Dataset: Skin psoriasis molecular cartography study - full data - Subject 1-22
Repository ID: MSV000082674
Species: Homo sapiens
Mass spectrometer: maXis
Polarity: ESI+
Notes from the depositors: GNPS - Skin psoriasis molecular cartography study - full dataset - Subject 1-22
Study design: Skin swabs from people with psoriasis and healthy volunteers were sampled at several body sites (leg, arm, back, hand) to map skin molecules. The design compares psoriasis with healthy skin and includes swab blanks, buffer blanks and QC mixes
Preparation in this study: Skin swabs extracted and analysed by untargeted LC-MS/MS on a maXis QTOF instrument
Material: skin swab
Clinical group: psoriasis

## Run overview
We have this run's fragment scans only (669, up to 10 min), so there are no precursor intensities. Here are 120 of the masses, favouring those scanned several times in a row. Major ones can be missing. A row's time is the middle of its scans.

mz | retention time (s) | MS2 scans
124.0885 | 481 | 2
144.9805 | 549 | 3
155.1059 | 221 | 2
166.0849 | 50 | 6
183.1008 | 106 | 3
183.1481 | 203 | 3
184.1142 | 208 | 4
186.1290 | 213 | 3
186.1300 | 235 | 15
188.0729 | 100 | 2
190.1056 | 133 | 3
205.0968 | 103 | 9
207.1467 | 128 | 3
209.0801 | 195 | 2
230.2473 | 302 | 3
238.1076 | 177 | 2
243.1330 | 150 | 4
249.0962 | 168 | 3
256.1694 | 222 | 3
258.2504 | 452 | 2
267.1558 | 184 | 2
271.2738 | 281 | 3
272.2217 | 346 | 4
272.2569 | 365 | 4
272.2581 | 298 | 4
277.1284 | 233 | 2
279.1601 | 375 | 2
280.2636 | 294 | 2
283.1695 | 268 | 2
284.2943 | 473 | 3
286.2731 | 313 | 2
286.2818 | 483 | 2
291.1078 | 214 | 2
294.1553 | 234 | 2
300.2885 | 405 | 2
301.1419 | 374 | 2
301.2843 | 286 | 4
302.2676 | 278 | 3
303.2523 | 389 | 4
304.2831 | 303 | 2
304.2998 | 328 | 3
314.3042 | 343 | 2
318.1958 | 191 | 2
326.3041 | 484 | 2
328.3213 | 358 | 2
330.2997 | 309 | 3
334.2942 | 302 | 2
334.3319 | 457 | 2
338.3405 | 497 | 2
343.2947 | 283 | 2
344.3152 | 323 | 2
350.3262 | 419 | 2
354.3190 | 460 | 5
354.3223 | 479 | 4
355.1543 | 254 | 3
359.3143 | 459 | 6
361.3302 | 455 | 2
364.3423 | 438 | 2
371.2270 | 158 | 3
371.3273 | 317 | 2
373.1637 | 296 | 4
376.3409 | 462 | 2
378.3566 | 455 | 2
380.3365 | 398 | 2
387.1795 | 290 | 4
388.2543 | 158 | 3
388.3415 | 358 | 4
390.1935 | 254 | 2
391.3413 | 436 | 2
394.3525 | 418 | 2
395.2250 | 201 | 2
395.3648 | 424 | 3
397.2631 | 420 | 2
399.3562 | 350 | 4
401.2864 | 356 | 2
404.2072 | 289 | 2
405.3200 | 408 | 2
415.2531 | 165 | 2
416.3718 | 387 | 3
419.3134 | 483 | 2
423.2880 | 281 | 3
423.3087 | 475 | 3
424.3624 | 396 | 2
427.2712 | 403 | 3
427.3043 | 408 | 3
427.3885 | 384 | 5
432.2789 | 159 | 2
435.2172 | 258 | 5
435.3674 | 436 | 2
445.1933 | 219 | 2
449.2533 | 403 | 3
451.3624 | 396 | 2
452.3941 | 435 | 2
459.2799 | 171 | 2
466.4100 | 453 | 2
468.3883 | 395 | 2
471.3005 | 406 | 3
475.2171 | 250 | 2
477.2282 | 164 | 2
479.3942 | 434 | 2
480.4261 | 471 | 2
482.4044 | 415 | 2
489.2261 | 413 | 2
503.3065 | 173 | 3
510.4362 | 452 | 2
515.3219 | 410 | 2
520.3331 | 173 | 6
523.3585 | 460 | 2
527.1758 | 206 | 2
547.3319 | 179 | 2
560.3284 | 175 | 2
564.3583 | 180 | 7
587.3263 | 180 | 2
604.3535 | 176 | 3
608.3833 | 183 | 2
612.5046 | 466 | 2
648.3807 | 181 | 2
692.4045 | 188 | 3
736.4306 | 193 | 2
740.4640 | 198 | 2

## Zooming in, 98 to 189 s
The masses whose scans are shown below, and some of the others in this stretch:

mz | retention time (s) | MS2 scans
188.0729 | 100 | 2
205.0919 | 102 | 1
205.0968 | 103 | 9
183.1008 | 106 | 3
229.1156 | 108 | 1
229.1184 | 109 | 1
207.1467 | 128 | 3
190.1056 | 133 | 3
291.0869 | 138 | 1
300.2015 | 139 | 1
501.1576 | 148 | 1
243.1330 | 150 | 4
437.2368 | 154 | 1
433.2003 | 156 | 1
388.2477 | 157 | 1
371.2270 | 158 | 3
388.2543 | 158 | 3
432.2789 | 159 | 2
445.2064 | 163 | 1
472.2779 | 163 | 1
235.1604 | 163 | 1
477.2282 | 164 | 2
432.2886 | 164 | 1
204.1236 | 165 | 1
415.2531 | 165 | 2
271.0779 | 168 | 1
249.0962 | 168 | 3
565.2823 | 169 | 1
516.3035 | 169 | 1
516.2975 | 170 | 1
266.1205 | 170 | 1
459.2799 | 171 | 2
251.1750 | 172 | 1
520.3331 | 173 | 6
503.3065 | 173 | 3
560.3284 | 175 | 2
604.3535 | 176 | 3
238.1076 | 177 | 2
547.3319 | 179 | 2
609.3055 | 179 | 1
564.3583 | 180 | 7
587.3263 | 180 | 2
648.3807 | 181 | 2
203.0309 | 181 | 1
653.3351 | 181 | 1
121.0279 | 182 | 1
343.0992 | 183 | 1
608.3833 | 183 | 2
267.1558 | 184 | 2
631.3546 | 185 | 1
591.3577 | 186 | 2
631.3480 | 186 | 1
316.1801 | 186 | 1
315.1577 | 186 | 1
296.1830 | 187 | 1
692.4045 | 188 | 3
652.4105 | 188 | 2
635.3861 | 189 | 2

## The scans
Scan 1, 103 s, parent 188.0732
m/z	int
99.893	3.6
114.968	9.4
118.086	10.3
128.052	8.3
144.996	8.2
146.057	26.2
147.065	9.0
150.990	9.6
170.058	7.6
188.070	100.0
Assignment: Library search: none. No confident formula. Neutral losses: C2H4O2 to 128.052.

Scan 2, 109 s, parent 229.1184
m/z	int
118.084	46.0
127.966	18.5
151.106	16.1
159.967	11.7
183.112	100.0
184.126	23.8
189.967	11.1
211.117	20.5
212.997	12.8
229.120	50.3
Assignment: Tentatively Pyroglutamylvaline, CC(C)C(NC(=O)C1CCC(=O)N1)C(=O)O or a related isomer (C10H16N2O4, [M+H]+).

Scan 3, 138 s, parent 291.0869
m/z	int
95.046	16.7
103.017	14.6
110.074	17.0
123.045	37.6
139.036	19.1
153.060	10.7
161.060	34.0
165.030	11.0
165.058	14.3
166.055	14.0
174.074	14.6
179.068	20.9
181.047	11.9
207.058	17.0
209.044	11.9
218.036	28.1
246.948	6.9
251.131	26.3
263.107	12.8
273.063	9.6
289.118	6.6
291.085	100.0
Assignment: Ion C15H15O6+, likely [M+H]+ of C15H14O6; structure open.

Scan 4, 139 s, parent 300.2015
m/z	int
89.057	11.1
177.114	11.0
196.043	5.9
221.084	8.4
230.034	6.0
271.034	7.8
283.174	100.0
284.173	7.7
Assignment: Tentative composition C12H30NO7+. Another ion of the same compound would help confirm this.
Assigned peaks: m/z 283.174 C12H27O7+

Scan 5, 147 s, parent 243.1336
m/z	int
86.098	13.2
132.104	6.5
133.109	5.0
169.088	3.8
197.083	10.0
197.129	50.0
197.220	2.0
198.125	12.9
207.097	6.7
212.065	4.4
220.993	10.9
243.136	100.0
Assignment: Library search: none. Tentative formulas, best first: C11H19N2O4+, score 0.33. Neutral losses: CH2O2 to 197.129.

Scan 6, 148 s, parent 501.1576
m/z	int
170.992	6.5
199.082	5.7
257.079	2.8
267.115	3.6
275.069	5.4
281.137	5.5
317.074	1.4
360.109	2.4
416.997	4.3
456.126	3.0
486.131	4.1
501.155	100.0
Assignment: Likely Kelampayoside A, COc1cc(OC2OC(COC3OCC(O)(CO)C3O)C(O)C(O)C2O)cc(OC)c1OC or a close isomer (C20H30O13, [M+Na]+). Class: Organooxygen compounds. Another ion of the same compound would help confirm this.
Assigned peaks: m/z 501.155 C20H30NaO13+ precursor; m/z 486.131 C19H27NaO13+•; m/z 456.126 C18H25NaO12+•; m/z 199.082 C6H15O7+

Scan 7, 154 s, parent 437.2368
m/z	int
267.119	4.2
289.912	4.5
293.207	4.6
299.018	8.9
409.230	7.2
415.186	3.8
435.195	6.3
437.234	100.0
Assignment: Tentative composition C18H38NaO10+. Another ion of the same compound would help confirm this.

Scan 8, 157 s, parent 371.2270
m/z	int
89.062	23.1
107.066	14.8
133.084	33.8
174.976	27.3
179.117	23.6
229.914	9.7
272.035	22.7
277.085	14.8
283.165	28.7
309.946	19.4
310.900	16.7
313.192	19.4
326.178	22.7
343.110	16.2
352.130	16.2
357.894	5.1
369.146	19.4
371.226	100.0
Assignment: Composition C16H35O9+; not identified further. A better scan would help confirm this. Some main peaks are unassigned, so the spectrum may be mixed.

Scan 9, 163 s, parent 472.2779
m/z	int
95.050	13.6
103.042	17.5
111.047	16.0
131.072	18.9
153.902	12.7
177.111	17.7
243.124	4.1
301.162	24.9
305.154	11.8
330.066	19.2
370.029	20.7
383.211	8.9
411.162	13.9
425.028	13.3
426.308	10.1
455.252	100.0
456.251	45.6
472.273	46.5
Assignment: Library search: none. Tentative formulas, best first: C26H38N3O5+, score 0.34. Neutral losses: NH3 to 455.252. Small ions: 95.050 C6H7O+.

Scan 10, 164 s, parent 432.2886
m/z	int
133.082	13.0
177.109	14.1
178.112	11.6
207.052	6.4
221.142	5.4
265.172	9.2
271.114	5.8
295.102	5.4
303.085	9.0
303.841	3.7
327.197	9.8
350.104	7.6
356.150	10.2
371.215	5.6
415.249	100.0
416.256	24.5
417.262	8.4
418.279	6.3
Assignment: Tentative composition C24H38N3O4+. A better scan would help confirm this.

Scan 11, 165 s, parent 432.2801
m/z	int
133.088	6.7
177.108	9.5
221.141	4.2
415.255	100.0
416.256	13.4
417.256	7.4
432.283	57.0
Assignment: [M+NH4]+ of C18H38O10, probably Nonaethylene glycol, OCCOCCOCCOCCOCCOCCOCCOCCOCCO. Class: Organooxygen compounds.
Structure candidates for C18H38O10 [M+NH4]+, most likely first: Nonaethylene glycol, OCCOCCOCCOCCOCCOCCOCCOCCOCCO, p=84%; none of these, p=16%
Assigned peaks: m/z 432.283 C18H42NO10+ precursor; m/z 415.255 C18H39O10+

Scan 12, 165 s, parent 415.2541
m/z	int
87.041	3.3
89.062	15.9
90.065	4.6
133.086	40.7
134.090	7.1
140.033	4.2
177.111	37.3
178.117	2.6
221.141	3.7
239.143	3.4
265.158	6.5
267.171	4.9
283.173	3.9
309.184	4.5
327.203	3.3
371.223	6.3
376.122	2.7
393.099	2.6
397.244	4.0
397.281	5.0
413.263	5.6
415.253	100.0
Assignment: [M+H]+ of C18H38O10, probably Nonaethylene glycol, OCCOCCOCCOCCOCCOCCOCCOCCOCCO. A better scan would help confirm this.
Structure candidates for C18H38O10 [M+H]+, most likely first: Nonaethylene glycol, OCCOCCOCCOCCOCCOCCOCCOCCOCCO, p=77%; OCCOCCOCCOCC(COCCO)COCCOCCOCCO, p=5%; OCCOCCOCCOCCOCCOCC(O)CCC(CO)(CO)CO, p=4%; none of these, p=14%
Assigned peaks: m/z 415.253 C18H39O10+ precursor; m/z 397.244 C18H37O9+; m/z 327.203 C14H31O8+ (*OCCOCCOCCOCCOCCOCCOCCO); m/z 283.173 C12H27O7+ (*OCCOCCOCCOCCOCCOCCO); m/z 177.111 C8H17O4+ (*CCOCCOCCOCCO); m/z 133.086 C6H13O3+ (*CCOCCOCCO)

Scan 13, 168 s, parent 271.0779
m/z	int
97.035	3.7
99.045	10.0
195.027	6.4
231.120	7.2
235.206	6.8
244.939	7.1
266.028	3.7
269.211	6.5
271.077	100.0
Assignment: Composition C10H16NaO7+; not identified further. Another ion of the same compound would help confirm this.

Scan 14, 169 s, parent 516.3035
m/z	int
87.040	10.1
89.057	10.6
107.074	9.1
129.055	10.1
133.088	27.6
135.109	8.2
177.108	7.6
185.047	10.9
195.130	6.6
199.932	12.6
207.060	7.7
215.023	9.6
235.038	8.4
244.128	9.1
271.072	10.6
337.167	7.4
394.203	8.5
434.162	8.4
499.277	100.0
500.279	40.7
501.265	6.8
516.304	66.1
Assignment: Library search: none. Tentative formulas, best first: C28H42N3O6+, score 0.27. Neutral losses: NH3 to 499.277.

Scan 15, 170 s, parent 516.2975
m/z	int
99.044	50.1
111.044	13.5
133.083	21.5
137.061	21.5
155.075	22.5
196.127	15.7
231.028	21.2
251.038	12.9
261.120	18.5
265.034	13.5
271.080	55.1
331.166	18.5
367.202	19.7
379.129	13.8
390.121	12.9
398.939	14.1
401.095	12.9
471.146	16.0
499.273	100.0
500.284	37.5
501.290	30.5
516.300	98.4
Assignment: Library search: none. No confident formula. Neutral losses: NH3 to 499.273. Small ions: 137.061 C8H9O2+.

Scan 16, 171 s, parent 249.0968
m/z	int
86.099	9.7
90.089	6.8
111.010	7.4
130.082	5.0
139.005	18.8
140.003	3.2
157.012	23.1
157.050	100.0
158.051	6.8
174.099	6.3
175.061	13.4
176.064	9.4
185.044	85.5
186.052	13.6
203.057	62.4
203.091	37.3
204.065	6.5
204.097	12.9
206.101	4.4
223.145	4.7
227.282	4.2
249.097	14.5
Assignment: Ion C10H17O7+, likely [M+H]+ of C10H16O7; structure open. Class: Carboxylic acids and derivatives. A better scan would help confirm this.
Structure candidates for C10H16O7 [M+H]+, most likely first: 5-ethoxy-3-ethoxycarbonyl-3-hydroxy-5-oxopentanoic acid, CCOC(=O)CC(O)(CC(=O)O)C(=O)OCC, p=27%; CCOC(=O)CC(O)(CC(=O)OCC)C(=O)O, p=26%; 2-ethoxy-2-(2-ethoxy-2-oxoethyl)butanedioic acid, CCOC(=O)CC(CC(=O)O)(OCC)C(=O)O, p=5%; none of these, p=42%
Assigned peaks: m/z 249.097 C10H17O7+ precursor; m/z 203.091 C9H15O5+; m/z 186.052 C8H10O5+•; m/z 185.044 C8H9O5+; m/z 175.061 C7H11O5+; m/z 157.050 C7H9O4+

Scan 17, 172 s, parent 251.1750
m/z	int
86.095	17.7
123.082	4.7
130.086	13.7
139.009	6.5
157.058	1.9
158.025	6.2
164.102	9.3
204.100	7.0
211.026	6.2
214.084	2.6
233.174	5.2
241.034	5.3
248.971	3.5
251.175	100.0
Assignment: Composition C14H23N2O2+; not identified further.

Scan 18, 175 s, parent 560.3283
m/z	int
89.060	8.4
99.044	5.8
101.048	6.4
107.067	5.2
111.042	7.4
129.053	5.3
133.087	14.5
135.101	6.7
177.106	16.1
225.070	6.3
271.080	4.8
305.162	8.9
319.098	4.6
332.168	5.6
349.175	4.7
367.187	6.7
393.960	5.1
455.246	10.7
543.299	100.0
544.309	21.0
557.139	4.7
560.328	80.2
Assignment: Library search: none. No confident formula. Neutral losses: NH3 to 543.299. Small ions: 135.101 C6H15O3+, 89.060 C4H9O2+.

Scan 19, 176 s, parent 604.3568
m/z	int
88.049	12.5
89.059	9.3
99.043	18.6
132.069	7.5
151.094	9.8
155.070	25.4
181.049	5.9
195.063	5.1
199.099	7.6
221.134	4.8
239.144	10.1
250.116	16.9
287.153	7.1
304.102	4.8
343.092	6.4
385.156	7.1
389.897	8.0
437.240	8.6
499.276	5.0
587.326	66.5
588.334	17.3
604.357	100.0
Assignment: Ion C26H54NO14+, likely [M+NH4]+ of C26H50O14; structure open. A better scan would help confirm this.
Structure candidates for C26H50O14 [M+NH4]+, most likely first: OCCOCCOCCOCCOCCOC1COC2C(OCCOCCOCCOCCOCCO)COC12 (in silico), p=7%; O=C(CCCCC(=O)OCCOCCOCCOCCOCCO)OCCOCCOCCOCCOCCO (in silico), p=3%; none of these, p=90%
Assigned peaks: m/z 604.357 C26H54NO14+ precursor; m/z 587.326 C26H51O14+; m/z 499.276 C22H43O12+; m/z 304.102 C12H18NO8+; m/z 287.153 C17H21NO3+•; m/z 239.144 C17H19O+; m/z 221.134 C17H17+; m/z 199.099 C13H13NO+•; m/z 181.049 C9H9O4+; m/z 155.070 C8H11O3+; m/z 89.059 C4H9O2+

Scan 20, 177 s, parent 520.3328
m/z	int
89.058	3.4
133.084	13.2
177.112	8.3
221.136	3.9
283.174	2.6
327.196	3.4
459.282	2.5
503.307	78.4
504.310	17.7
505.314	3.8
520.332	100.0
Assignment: [M+NH4]+ of C22H46O12, probably undecaethylene glycol, OCCOCCOCCOCCOCCOCCOCCOCCOCCOCCOCCO. Class: Organooxygen compounds.
Structure candidates for C22H46O12 [M+NH4]+, most likely first: undecaethylene glycol, OCCOCCOCCOCCOCCOCCOCCOCCOCCOCCOCCO, p=86%; none of these, p=14%
Assigned peaks: m/z 520.332 C22H50NO12+ precursor; m/z 503.307 C22H47O12+; m/z 177.112 C8H17O4+ (*CCOCCOCCOCCO); m/z 89.058 C4H9O2+ (*CCOCCO)

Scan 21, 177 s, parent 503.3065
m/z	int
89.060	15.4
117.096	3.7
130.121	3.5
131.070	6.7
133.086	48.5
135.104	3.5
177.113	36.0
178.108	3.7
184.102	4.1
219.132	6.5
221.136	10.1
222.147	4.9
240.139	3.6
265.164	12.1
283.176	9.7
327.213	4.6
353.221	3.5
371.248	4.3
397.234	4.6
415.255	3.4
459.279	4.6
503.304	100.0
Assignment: Elutes with scan 20, and together they fit one molecule, C22H46O12, as [M+NH4]+ there and [M+H]+ here. [M+H]+ of C22H46O12, probably undecaethylene glycol, OCCOCCOCCOCCOCCOCCOCCOCCOCCOCCOCCO. Class: Organooxygen compounds.
Structure candidates for C22H46O12 [M+H]+, most likely first: undecaethylene glycol, OCCOCCOCCOCCOCCOCCOCCOCCOCCOCCOCCO, p=83%; none of these, p=17%
Assigned peaks: m/z 503.304 C22H47O12+ precursor; m/z 459.279 C20H43O11+; m/z 415.255 C18H39O10+ (*OCCOCCOCCOCCOCCOCCOCCOCCOCCO); m/z 283.176 C12H27O7+ (*OCCOCCOCCOCCOCCOCCO); m/z 265.164 C12H25O6+ (*CCOCCOCCOCCOCCOCCO); m/z 177.113 C8H17O4+ (*CCOCCOCCOCCO); m/z 133.086 C6H13O3+ (*CCOCCOCCO); m/z 131.070 C6H11O3+; m/z 89.060 C4H9O2+ (*CCOCCO)

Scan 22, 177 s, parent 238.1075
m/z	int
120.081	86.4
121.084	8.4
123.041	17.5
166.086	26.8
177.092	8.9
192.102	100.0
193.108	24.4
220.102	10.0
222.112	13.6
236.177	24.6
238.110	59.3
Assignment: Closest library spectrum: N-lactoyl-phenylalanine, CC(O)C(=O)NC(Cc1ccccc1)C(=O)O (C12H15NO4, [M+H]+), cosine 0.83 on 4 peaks; too weak to name it. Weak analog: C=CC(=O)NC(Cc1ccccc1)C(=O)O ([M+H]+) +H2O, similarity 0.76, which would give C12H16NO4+. Tentative formulas, best first: C12H16NO4+, score 0.87. The first would be C12H15NO4 as [M+H]+. If C12H16NO4+: fragments: 192.102 C11H14NO2+, 177.092 C11H13O2+, 166.086 C9H12NO2+, 120.081 C8H10N+. Neutral losses: CH2O2 to 192.102.

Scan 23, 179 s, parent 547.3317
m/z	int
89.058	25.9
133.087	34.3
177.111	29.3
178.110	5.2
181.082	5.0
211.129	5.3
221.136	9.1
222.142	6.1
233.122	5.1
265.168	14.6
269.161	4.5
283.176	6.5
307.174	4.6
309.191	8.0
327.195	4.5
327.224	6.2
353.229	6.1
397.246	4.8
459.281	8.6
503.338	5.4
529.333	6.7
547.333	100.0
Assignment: Composition C24H51O13+; not identified further. A better scan would help confirm this.

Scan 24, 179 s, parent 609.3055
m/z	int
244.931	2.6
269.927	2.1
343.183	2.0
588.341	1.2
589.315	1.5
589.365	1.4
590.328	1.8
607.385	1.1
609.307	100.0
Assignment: Elutes with scan 19, and the two masses fit one molecule, C26H50O14, as [M+NH4]+ there and [M+Na]+ here. That would make the ion C26H50NaO14+.

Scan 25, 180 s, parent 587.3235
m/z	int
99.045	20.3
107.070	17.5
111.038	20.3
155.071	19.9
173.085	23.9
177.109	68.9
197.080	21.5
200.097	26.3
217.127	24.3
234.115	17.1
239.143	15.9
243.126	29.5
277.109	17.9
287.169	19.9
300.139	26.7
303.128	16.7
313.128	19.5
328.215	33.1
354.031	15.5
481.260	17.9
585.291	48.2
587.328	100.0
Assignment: Elutes with scan 19, and the two masses fit one molecule, C26H50O14, as [M+NH4]+ there and [M+H]+ here. Going by this scan only: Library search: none. No confident formula. Small ions: 107.070 C4H11O3+, 99.045 C5H7O2+.

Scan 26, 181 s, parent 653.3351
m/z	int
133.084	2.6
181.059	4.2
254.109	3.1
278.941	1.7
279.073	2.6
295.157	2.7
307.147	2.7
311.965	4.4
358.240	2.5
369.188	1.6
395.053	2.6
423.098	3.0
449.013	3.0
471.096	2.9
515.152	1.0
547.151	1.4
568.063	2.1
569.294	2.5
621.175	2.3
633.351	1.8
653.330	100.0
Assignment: Composition C28H54NaO15+; not identified further. Another ion of the same compound would help confirm this.

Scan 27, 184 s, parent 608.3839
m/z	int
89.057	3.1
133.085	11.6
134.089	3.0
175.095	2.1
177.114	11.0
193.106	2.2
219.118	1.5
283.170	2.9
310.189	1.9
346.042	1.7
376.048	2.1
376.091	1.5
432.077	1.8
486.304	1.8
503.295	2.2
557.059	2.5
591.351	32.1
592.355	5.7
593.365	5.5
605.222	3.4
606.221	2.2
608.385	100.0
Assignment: Tentative composition C26H58NO14+.

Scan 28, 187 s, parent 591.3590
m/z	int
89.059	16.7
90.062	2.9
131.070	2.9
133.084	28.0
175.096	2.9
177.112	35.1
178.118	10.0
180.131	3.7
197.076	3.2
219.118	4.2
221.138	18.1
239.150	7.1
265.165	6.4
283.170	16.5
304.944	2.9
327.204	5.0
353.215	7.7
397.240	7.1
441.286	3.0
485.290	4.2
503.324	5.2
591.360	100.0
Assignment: [M+H]+ of C26H54O14, probably HO-PEG13-OH, OCCOCCOCCOCCOCCOCCOCCOCCOCCOCCOCCOCCOCCO. Class: Organooxygen compounds.
Structure candidates for C26H54O14 [M+H]+, most likely first: HO-PEG13-OH, OCCOCCOCCOCCOCCOCCOCCOCCOCCOCCOCCOCCOCCO, p=88%; none of these, p=12%
Assigned peaks: m/z 591.360 C26H55O14+ precursor; m/z 441.286 C24H41O7+; m/z 397.240 C18H37O9+ (*CCOCCOCCOCCOCCOCCOCCOCCOCCO); m/z 353.215 C16H33O8+ (*CCOCCOCCOCCOCCOCCOCCOCCO); m/z 283.170 C19H23O2+; m/z 265.165 C12H25O6+ (*CCOCCOCCOCCOCCOCCO); m/z 239.150 C10H23O6+ (*OCCOCCOCCOCCOCCO); m/z 221.138 C10H21O5+ (*CCOCCOCCOCCOCCO); m/z 219.118 C17H15+; m/z 177.112 C8H17O4+ (*CCOCCOCCOCCO); m/z 175.096 C8H15O4+; m/z 131.070 C6H11O3+; m/z 89.059 C4H9O2+ (*CCOCCO)

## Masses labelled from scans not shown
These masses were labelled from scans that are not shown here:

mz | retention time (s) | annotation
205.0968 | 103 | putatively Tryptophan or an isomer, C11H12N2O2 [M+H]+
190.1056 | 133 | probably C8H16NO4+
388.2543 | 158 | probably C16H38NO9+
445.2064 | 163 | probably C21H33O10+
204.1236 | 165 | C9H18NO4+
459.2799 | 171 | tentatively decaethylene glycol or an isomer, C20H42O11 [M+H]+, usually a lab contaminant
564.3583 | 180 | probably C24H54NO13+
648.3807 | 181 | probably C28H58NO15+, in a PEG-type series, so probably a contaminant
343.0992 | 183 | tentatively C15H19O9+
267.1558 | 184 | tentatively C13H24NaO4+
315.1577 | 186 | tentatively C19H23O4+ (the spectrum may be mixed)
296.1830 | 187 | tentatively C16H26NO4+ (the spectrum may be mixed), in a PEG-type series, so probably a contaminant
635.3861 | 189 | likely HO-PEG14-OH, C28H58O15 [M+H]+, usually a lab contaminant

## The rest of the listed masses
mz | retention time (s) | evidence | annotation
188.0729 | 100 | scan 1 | not assigned
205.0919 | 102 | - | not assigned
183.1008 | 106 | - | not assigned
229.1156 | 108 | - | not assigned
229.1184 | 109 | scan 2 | tentatively Pyroglutamylvaline or an isomer, C10H16N2O4 [M+H]+
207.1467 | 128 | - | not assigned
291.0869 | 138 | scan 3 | probably C15H14O6 [M+H]+
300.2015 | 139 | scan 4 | tentatively C12H30NO7+
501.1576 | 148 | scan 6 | likely Kelampayoside A or an isomer, C20H30O13 [M+Na]+
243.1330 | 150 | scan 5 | not assigned
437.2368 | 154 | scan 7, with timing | probably [M+Na]+ of the molecule that gives 432.2789 (likely Nonaethylene glycol), usually a lab contaminant
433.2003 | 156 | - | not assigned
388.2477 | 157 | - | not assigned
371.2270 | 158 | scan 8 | probably C16H35O9+ (the spectrum may be mixed), in a PEG-type series, so probably a contaminant
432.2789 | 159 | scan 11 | likely Nonaethylene glycol, C18H38O10 [M+NH4]+, usually a lab contaminant
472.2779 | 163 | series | probably a PEG-type polymer or detergent, in a series 44.026 Da apart in neutral mass
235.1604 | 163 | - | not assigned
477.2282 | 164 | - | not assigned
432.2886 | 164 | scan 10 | tentatively C24H38N3O4+
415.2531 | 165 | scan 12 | likely Nonaethylene glycol, C18H38O10 [M+H]+, usually a lab contaminant
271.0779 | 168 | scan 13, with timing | probably [M+Na]+ of the molecule that gives 249.0962 (C10H16O7)
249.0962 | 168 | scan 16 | probably C10H16O7 [M+H]+
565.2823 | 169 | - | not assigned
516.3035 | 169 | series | probably a PEG-type polymer or detergent, in a series 44.026 Da apart in neutral mass
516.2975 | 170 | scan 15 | not assigned
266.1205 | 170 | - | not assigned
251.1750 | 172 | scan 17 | probably C14H23N2O2+
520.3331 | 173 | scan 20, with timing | probably [M+NH4]+ of the molecule that gives 503.3065 (likely undecaethylene glycol), usually a lab contaminant
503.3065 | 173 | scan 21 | likely undecaethylene glycol, C22H46O12 [M+H]+, usually a lab contaminant
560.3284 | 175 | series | probably a PEG-type polymer or detergent, in a series 44.026 Da apart in neutral mass
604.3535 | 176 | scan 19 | probably C26H50O14 [M+NH4]+, in a PEG-type series, so probably a contaminant
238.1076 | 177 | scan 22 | not assigned
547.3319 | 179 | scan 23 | probably C24H51O13+, in a PEG-type series, so probably a contaminant
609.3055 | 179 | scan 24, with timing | probably [M+Na]+ of the molecule that gives 604.3535 (C26H50O14), in a PEG-type series, so probably a contaminant
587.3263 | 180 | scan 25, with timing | probably [M+H]+ of the molecule that gives 604.3535 (C26H50O14), in a PEG-type series, so probably a contaminant
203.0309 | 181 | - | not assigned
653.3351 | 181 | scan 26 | probably C28H54NaO15+
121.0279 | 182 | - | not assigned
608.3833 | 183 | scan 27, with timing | probably [M+NH4]+ of the molecule that gives 591.3577 (likely HO-PEG13-OH), usually a lab contaminant
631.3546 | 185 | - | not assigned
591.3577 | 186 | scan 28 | likely HO-PEG13-OH, C26H54O14 [M+H]+, usually a lab contaminant
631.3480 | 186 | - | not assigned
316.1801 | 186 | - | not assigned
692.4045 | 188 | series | probably a PEG-type polymer or detergent, in a series 44.026 Da apart in neutral mass
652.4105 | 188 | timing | probably [M+NH4]+ of the molecule that gives 635.3861 (likely HO-PEG14-OH), usually a lab contaminant

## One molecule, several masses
- At 159 s, 2 masses probably come from one molecule, likely Nonaethylene glycol (C18H38O10), usually a lab contaminant: 432.2789 [M+NH4]+ and 437.2368 [M+Na]+.
- At 168 s, 2 masses probably come from one molecule, C10H16O7: 249.0962 [M+H]+ and 271.0779 [M+Na]+.
- At 173 s, 2 masses probably come from one molecule, likely undecaethylene glycol (C22H46O12), usually a lab contaminant: 503.3065 [M+H]+ and 520.3331 [M+NH4]+.
- At 176 s, 3 masses probably come from one molecule, C26H50O14, in a PEG-type series, so probably a contaminant: 604.3535 [M+NH4]+, 587.3263 [M+H]+ and 609.3055 [M+Na]+.
- At 186 s, 2 masses probably come from one molecule, likely HO-PEG13-OH (C26H54O14), usually a lab contaminant: 591.3577 [M+H]+ and 608.3833 [M+NH4]+.
- At 189 s, 2 masses probably come from one molecule, likely HO-PEG14-OH (C28H58O15), usually a lab contaminant: 635.3861 [M+H]+ and 652.4105 [M+NH4]+.